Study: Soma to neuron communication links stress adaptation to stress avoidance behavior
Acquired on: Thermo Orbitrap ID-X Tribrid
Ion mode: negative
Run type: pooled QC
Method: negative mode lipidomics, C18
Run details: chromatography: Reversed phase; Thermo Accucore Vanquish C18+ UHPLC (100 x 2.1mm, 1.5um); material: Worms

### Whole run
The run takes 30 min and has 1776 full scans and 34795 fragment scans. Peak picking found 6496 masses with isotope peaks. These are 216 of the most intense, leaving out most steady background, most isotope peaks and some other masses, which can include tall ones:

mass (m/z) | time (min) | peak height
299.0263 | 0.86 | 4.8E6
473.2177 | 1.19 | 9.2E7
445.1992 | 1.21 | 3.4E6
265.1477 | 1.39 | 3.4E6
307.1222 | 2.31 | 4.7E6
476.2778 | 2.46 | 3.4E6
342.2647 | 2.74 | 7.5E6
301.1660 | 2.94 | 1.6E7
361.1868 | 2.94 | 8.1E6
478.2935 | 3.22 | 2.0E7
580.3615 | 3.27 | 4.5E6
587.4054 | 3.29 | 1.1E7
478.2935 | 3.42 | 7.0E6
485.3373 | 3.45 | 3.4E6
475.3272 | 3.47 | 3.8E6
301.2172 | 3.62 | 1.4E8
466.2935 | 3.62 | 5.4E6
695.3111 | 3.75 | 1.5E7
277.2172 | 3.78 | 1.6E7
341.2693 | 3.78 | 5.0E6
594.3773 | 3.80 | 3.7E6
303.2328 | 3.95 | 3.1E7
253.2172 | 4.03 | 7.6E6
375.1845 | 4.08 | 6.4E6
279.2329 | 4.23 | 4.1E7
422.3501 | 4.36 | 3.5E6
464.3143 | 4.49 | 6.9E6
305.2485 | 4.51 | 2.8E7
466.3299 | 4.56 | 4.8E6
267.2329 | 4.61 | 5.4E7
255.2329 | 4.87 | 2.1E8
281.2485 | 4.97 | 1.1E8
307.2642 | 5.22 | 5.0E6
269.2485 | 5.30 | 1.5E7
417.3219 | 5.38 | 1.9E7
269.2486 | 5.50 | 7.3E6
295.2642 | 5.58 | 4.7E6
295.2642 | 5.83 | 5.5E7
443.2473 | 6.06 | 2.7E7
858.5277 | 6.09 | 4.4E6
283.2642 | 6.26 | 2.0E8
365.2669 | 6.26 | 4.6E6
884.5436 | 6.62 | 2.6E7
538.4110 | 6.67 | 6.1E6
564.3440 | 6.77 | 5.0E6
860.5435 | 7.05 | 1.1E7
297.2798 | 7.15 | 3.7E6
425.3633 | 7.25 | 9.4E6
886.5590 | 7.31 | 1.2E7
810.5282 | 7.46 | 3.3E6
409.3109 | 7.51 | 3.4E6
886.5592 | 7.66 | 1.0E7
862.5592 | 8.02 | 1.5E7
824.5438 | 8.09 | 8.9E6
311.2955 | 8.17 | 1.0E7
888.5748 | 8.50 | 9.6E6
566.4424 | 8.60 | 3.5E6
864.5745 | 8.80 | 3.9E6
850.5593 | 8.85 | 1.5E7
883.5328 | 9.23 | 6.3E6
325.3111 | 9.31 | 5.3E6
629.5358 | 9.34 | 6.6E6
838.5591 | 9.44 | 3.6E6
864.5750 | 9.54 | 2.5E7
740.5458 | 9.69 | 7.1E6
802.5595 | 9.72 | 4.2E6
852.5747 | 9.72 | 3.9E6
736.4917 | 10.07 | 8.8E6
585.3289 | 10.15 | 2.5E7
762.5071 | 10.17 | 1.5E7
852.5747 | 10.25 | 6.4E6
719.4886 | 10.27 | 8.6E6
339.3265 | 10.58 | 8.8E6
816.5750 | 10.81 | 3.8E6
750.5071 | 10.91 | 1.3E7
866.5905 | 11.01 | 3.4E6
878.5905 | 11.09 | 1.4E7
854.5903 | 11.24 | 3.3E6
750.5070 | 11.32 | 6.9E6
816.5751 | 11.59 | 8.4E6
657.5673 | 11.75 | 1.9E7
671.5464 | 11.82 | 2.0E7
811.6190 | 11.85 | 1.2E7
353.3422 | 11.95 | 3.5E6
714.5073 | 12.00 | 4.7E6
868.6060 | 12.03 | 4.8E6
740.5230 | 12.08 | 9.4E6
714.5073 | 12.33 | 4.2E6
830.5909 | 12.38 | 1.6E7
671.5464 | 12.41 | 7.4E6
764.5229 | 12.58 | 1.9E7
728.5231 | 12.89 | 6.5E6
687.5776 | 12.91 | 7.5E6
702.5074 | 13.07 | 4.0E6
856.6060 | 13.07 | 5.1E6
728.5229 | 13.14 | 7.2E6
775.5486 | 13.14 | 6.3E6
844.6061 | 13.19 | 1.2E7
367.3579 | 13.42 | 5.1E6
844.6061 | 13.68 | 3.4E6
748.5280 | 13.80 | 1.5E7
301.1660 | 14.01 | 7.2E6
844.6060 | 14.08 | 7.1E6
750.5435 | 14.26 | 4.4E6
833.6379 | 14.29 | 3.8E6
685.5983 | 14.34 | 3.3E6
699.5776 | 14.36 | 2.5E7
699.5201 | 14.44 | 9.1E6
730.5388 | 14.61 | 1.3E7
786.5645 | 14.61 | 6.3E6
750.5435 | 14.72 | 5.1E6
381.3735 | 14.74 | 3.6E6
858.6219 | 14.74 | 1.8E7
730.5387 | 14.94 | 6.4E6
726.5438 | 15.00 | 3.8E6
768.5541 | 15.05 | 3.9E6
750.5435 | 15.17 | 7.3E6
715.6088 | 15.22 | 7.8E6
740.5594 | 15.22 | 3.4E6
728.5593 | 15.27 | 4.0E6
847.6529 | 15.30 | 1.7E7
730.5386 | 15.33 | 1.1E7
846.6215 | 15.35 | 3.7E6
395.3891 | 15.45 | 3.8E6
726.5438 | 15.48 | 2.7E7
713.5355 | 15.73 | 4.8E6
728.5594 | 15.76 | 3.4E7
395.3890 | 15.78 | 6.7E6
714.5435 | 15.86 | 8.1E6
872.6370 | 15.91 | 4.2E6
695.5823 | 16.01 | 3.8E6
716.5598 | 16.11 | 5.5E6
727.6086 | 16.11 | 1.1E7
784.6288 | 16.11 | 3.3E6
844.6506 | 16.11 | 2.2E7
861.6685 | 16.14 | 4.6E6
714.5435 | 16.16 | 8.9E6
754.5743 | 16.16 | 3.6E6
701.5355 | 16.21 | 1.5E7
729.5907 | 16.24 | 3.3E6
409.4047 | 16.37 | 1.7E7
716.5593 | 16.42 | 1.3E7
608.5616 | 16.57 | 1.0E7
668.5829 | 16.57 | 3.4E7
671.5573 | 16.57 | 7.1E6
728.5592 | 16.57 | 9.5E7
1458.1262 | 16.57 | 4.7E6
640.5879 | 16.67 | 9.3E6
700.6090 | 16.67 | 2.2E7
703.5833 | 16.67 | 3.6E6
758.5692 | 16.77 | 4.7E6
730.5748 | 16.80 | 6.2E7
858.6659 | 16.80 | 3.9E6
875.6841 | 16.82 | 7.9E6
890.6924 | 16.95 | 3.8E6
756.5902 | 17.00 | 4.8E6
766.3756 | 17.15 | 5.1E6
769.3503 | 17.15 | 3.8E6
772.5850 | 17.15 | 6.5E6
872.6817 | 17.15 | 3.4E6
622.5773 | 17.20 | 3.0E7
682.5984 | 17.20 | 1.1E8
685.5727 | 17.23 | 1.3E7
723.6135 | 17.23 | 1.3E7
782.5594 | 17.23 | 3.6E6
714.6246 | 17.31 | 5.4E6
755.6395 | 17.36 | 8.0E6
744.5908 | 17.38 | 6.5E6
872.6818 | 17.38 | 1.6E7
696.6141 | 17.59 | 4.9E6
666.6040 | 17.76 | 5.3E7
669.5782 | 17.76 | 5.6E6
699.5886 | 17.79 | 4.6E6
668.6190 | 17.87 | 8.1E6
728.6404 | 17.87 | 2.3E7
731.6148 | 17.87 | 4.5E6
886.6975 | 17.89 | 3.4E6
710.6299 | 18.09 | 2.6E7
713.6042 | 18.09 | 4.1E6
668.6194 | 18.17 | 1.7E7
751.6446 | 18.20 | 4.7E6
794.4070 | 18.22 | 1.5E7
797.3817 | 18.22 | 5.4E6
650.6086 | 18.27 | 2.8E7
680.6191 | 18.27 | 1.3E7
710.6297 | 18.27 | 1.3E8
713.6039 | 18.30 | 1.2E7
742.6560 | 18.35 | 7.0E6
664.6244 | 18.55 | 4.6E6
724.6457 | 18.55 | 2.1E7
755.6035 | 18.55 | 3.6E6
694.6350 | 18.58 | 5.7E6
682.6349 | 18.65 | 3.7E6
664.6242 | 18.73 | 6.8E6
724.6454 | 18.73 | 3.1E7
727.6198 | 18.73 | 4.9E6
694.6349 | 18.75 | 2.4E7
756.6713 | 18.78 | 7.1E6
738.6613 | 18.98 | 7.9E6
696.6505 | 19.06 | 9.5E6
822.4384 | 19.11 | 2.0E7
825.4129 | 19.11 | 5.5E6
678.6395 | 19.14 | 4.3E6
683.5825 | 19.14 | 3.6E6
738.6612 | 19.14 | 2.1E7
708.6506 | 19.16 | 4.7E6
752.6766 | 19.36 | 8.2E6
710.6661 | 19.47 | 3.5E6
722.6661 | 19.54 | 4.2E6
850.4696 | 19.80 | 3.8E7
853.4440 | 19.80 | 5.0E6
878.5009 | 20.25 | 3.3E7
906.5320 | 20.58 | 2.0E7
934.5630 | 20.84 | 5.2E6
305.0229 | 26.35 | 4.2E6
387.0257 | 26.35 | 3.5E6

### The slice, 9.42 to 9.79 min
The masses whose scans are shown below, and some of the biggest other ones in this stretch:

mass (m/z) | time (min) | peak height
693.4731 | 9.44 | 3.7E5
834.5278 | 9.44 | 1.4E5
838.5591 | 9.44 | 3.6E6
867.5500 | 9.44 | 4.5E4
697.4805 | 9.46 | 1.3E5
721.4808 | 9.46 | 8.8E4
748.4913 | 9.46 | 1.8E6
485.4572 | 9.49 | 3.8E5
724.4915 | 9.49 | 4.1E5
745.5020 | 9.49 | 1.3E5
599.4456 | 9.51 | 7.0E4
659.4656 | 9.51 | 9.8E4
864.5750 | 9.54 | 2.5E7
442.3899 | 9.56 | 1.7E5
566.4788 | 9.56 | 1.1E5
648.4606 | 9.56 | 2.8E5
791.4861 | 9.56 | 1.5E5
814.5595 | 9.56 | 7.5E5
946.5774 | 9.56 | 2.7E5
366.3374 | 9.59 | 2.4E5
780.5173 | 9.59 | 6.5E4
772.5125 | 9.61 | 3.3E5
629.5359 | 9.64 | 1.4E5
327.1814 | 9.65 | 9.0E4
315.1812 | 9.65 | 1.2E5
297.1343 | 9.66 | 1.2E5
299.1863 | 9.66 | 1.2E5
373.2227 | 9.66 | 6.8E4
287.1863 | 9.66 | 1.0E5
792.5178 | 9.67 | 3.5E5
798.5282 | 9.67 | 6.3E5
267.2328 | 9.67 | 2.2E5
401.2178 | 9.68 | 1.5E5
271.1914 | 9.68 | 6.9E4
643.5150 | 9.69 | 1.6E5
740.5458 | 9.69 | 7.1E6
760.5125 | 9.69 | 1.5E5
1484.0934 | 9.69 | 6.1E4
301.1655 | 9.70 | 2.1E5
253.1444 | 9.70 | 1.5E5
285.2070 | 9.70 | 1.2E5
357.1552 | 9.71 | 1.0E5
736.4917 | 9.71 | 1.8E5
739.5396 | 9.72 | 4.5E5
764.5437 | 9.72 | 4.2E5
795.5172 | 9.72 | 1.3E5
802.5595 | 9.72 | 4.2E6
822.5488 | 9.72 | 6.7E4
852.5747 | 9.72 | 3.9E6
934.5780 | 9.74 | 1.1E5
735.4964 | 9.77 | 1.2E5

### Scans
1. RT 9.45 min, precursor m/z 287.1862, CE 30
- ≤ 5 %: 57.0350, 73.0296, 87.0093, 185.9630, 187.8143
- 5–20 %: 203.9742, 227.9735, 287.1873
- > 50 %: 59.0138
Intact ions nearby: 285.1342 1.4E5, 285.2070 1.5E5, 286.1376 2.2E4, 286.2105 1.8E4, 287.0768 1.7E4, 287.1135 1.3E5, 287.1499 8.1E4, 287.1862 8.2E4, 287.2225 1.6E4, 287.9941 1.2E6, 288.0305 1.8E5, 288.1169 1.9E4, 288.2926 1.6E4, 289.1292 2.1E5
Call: Ion formula C15H27O5-; adduct and structure open. This scan alone may not settle the call. (p = 0.98) The spectrum may be mixed.

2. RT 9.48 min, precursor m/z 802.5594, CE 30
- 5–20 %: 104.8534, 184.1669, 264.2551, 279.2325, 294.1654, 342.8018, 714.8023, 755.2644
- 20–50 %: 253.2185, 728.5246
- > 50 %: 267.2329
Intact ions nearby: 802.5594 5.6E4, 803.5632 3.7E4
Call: Level 3: PC 16:1_17:1 | C41H78NO8P | [M+CH3COO]-.

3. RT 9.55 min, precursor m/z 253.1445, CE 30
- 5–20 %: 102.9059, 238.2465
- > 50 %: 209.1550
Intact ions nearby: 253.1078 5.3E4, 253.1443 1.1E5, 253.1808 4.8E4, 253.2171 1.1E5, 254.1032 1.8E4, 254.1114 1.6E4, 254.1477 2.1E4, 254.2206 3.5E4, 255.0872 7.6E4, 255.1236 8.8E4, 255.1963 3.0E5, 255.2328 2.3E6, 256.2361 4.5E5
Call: Losses from the precursor: CO2 to 209.1550. Ion C14H21O4-, likely [M-H]- of C14H22O4; structure open. (p = 0.87) The spectrum may be mixed.
Possible structures for C14H22O4 [M-H]- (probability):
0.26 C=C1C(=O)OC(CCCCCCCC)C1C(=O)O
0.03 4-methyl-2-octyl-5-oxo-2H-furan-3-carboxylic acid, CCCCCCCCC1OC(=O)C(C)=C1C(=O)O
0.71 none of these

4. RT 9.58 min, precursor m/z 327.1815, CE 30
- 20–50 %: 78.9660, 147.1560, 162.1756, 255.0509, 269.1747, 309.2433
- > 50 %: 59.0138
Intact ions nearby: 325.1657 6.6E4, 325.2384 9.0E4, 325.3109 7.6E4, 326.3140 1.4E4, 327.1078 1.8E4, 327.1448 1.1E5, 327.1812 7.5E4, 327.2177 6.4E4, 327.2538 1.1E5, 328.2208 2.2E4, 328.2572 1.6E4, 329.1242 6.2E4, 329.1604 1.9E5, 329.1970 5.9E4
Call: Best ion formula, uncertain: C17H27O6-. This scan alone may not settle the call. The spectrum may be mixed.

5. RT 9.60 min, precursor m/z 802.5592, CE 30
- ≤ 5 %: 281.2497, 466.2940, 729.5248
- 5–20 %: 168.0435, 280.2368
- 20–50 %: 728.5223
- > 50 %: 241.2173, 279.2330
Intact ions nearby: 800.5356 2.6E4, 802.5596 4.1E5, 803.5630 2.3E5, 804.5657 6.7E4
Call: Fragments: 728.5223 C40H75NO8P-, 466.2940 C22H45NO7P-, 279.2330 C18H31O2-, 241.2173 C15H29O2-, 168.0435 C4H11NO4P-. Fragments are those of a phosphatidylcholine. Mass fits PC 15:0_18:2, C41H78NO8P, as [M+CH3COO]-.

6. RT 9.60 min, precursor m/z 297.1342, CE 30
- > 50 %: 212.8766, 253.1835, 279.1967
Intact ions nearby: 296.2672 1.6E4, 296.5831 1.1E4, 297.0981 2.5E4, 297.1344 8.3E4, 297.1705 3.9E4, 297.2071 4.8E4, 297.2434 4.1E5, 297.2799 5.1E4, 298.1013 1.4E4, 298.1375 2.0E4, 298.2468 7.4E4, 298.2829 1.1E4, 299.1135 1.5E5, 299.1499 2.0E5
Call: Best ion formula, uncertain: C15H21O6-. This scan alone may not settle the call. The spectrum may be mixed.

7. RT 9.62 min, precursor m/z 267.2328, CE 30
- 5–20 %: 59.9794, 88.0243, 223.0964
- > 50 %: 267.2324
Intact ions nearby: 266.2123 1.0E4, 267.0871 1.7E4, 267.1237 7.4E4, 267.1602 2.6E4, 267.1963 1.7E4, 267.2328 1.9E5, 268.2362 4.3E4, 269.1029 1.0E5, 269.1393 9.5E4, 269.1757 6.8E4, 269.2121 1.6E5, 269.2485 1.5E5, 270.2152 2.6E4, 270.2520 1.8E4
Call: Ion formula C17H31O2-; adduct and structure open. This scan alone may not settle the call.

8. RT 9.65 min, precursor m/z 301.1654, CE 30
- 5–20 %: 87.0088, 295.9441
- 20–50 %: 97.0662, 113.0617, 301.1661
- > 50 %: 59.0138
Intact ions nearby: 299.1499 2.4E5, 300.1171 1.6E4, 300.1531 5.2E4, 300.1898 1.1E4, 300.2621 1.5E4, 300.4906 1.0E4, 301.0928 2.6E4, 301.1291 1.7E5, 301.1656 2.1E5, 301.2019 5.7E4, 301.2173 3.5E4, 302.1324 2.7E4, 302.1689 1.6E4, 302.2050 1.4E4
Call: Fragment formulas: 113.0617 C6H9O2-, 97.0662 C6H9O-, 87.0088 C3H3O3-, 59.0138 C2H3O2-. Ion formula C15H25O6-; adduct and structure open. (p = 0.98)

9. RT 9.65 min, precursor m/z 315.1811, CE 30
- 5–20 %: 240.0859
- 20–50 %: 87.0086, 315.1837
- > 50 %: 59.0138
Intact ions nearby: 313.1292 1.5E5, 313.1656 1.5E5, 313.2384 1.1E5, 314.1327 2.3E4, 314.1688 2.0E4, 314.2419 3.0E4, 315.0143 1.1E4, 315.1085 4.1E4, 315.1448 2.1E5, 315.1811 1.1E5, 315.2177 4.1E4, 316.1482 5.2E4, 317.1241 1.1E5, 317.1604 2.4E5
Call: Peaks explained: 87.0086 C3H3O3-, 59.0138 C2H3O2-. Ion formula C16H27O6-; adduct and structure open. (p = 0.91)

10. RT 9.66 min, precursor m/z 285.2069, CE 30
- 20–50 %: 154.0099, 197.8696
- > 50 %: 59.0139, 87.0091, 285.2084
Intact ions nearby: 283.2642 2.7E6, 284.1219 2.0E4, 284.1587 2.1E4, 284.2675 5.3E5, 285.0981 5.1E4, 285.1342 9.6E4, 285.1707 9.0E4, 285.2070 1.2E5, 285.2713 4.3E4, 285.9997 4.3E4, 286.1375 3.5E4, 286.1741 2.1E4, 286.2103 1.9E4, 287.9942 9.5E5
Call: Ion formula C16H29O4-; adduct and structure open. (p = 0.99)

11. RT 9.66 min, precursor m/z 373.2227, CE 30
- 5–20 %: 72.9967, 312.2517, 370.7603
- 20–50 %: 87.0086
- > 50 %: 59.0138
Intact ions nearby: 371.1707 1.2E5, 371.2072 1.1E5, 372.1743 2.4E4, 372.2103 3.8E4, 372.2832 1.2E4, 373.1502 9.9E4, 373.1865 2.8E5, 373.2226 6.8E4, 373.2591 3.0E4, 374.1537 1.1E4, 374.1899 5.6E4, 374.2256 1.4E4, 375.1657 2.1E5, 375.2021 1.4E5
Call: Assigned ions: 87.0086 C3H3O3-, 59.0138 C2H3O2-. Ion formula C19H33O7-; adduct and structure open. (p = 0.96)

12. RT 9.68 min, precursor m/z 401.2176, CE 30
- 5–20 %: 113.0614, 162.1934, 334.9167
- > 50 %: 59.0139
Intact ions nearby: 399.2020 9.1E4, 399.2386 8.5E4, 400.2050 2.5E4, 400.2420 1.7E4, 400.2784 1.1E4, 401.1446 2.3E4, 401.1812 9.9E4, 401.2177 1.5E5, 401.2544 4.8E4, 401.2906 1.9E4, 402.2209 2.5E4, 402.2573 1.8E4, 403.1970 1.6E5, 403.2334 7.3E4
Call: Ion formula C20H33O8-; adduct and structure open. (p = 0.90)

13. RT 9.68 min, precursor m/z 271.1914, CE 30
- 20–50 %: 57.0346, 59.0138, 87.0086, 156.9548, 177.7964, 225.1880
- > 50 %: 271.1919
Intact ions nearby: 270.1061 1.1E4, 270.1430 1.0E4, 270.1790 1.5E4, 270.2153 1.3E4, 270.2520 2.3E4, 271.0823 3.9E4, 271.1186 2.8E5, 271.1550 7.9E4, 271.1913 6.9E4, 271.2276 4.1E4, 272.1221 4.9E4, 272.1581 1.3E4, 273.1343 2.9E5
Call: Ion formula C15H27O4-; adduct and structure open. (p = 1.00)

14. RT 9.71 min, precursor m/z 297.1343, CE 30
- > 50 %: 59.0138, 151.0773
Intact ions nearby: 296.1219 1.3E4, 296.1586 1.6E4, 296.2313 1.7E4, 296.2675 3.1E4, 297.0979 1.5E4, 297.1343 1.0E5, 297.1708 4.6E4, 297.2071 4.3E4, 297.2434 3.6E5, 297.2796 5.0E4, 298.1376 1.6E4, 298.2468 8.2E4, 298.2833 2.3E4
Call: Ion formula C15H21O6-; adduct and structure open. Another ion of the same compound would help confirm this. (p = 0.91)

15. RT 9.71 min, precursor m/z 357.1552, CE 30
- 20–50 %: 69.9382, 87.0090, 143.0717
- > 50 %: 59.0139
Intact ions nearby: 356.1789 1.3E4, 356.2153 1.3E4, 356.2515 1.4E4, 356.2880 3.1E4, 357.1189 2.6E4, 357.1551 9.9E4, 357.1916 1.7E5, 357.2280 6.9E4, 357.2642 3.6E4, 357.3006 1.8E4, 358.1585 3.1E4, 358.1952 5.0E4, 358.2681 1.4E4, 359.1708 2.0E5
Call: Ion formula C17H25O8-; adduct and structure open. (p = 0.96)

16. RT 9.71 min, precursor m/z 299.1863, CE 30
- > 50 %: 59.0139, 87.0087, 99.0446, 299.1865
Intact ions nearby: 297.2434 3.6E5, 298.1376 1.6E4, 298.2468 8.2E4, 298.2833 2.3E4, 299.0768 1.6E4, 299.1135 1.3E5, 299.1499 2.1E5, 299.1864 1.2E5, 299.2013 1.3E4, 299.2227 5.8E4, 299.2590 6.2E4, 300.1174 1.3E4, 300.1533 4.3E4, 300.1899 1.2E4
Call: Ion formula C16H27O5-; adduct and structure open. (p = 0.94)

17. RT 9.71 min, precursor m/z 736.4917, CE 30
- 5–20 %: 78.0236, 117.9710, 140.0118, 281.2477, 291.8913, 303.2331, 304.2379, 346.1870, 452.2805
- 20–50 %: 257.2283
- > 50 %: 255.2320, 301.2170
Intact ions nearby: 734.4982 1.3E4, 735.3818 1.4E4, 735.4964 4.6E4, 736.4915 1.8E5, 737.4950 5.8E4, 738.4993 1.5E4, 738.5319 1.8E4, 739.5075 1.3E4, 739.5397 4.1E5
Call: Fragment formulas: 301.2170 C20H29O2-, 281.2477 C18H33O2-, 257.2283 C19H29-, 255.2320 C16H31O2-. [M-H]- of PE 16:0_20:5, C41H72NO8P (rule-based lipid annotation). Chain lengths come from the fragments; sn-positions and double-bond positions are open.

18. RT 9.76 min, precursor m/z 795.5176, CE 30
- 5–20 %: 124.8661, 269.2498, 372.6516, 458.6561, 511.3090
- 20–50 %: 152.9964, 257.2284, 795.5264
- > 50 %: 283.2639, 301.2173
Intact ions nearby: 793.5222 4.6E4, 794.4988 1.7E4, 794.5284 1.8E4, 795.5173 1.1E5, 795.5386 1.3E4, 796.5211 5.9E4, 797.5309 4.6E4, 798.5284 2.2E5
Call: Peaks explained: 301.2173 C20H29O2-, 283.2639 C18H35O2-. Level 3: PG 18:0_20:5 | C44H77O10P | [M-H]-. Chain lengths come from the fragments; sn-positions and double-bond positions are open.

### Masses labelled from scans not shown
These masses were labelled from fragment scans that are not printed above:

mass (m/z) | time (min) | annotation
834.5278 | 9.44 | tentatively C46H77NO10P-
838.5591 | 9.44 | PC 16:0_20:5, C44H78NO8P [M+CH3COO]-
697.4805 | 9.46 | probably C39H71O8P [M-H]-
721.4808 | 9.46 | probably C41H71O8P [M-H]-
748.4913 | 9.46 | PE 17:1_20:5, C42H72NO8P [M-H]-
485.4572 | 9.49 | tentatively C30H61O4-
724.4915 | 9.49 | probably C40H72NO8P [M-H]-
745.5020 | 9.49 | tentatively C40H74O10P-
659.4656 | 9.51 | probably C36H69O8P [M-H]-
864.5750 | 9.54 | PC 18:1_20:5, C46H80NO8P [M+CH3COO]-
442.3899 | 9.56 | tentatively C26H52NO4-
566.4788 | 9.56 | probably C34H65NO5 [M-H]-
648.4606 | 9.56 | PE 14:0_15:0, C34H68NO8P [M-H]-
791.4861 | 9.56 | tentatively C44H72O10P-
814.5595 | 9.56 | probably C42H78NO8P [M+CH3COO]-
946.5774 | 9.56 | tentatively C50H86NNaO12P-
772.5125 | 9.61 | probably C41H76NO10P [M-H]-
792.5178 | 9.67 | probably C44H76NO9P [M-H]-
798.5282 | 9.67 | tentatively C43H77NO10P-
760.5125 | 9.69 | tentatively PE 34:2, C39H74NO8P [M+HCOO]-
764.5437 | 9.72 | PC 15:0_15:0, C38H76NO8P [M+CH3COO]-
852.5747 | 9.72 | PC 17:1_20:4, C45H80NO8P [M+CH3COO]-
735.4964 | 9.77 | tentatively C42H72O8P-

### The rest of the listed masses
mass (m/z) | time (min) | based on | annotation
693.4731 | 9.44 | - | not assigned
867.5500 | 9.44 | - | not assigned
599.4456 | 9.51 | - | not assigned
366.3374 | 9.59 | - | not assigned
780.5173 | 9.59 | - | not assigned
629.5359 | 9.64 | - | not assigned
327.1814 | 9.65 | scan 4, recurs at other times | tentatively C17H27O6- (the spectrum may be mixed) (perhaps background, or a peak's tail)
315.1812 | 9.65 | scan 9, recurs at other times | C16H27O6- (perhaps background, or a peak's tail)
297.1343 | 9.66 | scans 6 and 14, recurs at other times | tentatively C15H21O6- (the spectrum may be mixed) (perhaps background, or a peak's tail)
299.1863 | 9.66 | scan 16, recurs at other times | C16H27O5- (perhaps background, or a peak's tail)
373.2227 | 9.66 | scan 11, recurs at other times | C19H33O7- (perhaps background, or a peak's tail)
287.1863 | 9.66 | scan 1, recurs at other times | probably C15H27O5- (the spectrum may be mixed) (perhaps background, or a peak's tail)
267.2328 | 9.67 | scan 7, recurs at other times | probably C17H31O2- (perhaps background, or a peak's tail)
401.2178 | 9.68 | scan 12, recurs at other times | C20H33O8- (perhaps background, or a peak's tail)
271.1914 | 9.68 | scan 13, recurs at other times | C15H27O4- (perhaps background, or a peak's tail)
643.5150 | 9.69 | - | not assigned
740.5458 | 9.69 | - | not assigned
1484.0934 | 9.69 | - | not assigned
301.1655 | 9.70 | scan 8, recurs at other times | C15H25O6- (perhaps background, or a peak's tail)
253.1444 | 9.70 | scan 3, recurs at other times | probably C14H22O4 [M-H]- (the spectrum may be mixed) (perhaps background, or a peak's tail)
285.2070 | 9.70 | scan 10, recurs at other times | C16H29O4- (perhaps background, or a peak's tail)
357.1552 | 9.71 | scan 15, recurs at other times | C17H25O8- (perhaps background, or a peak's tail)
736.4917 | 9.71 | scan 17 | PE 16:0_20:5, C41H72NO8P [M-H]-
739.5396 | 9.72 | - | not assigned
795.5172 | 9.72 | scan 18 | PG 18:0_20:5 or its isomer BMP, C44H77O10P [M-H]-
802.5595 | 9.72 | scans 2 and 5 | PC 16:1_17:1, C41H78NO8P [M+CH3COO]-
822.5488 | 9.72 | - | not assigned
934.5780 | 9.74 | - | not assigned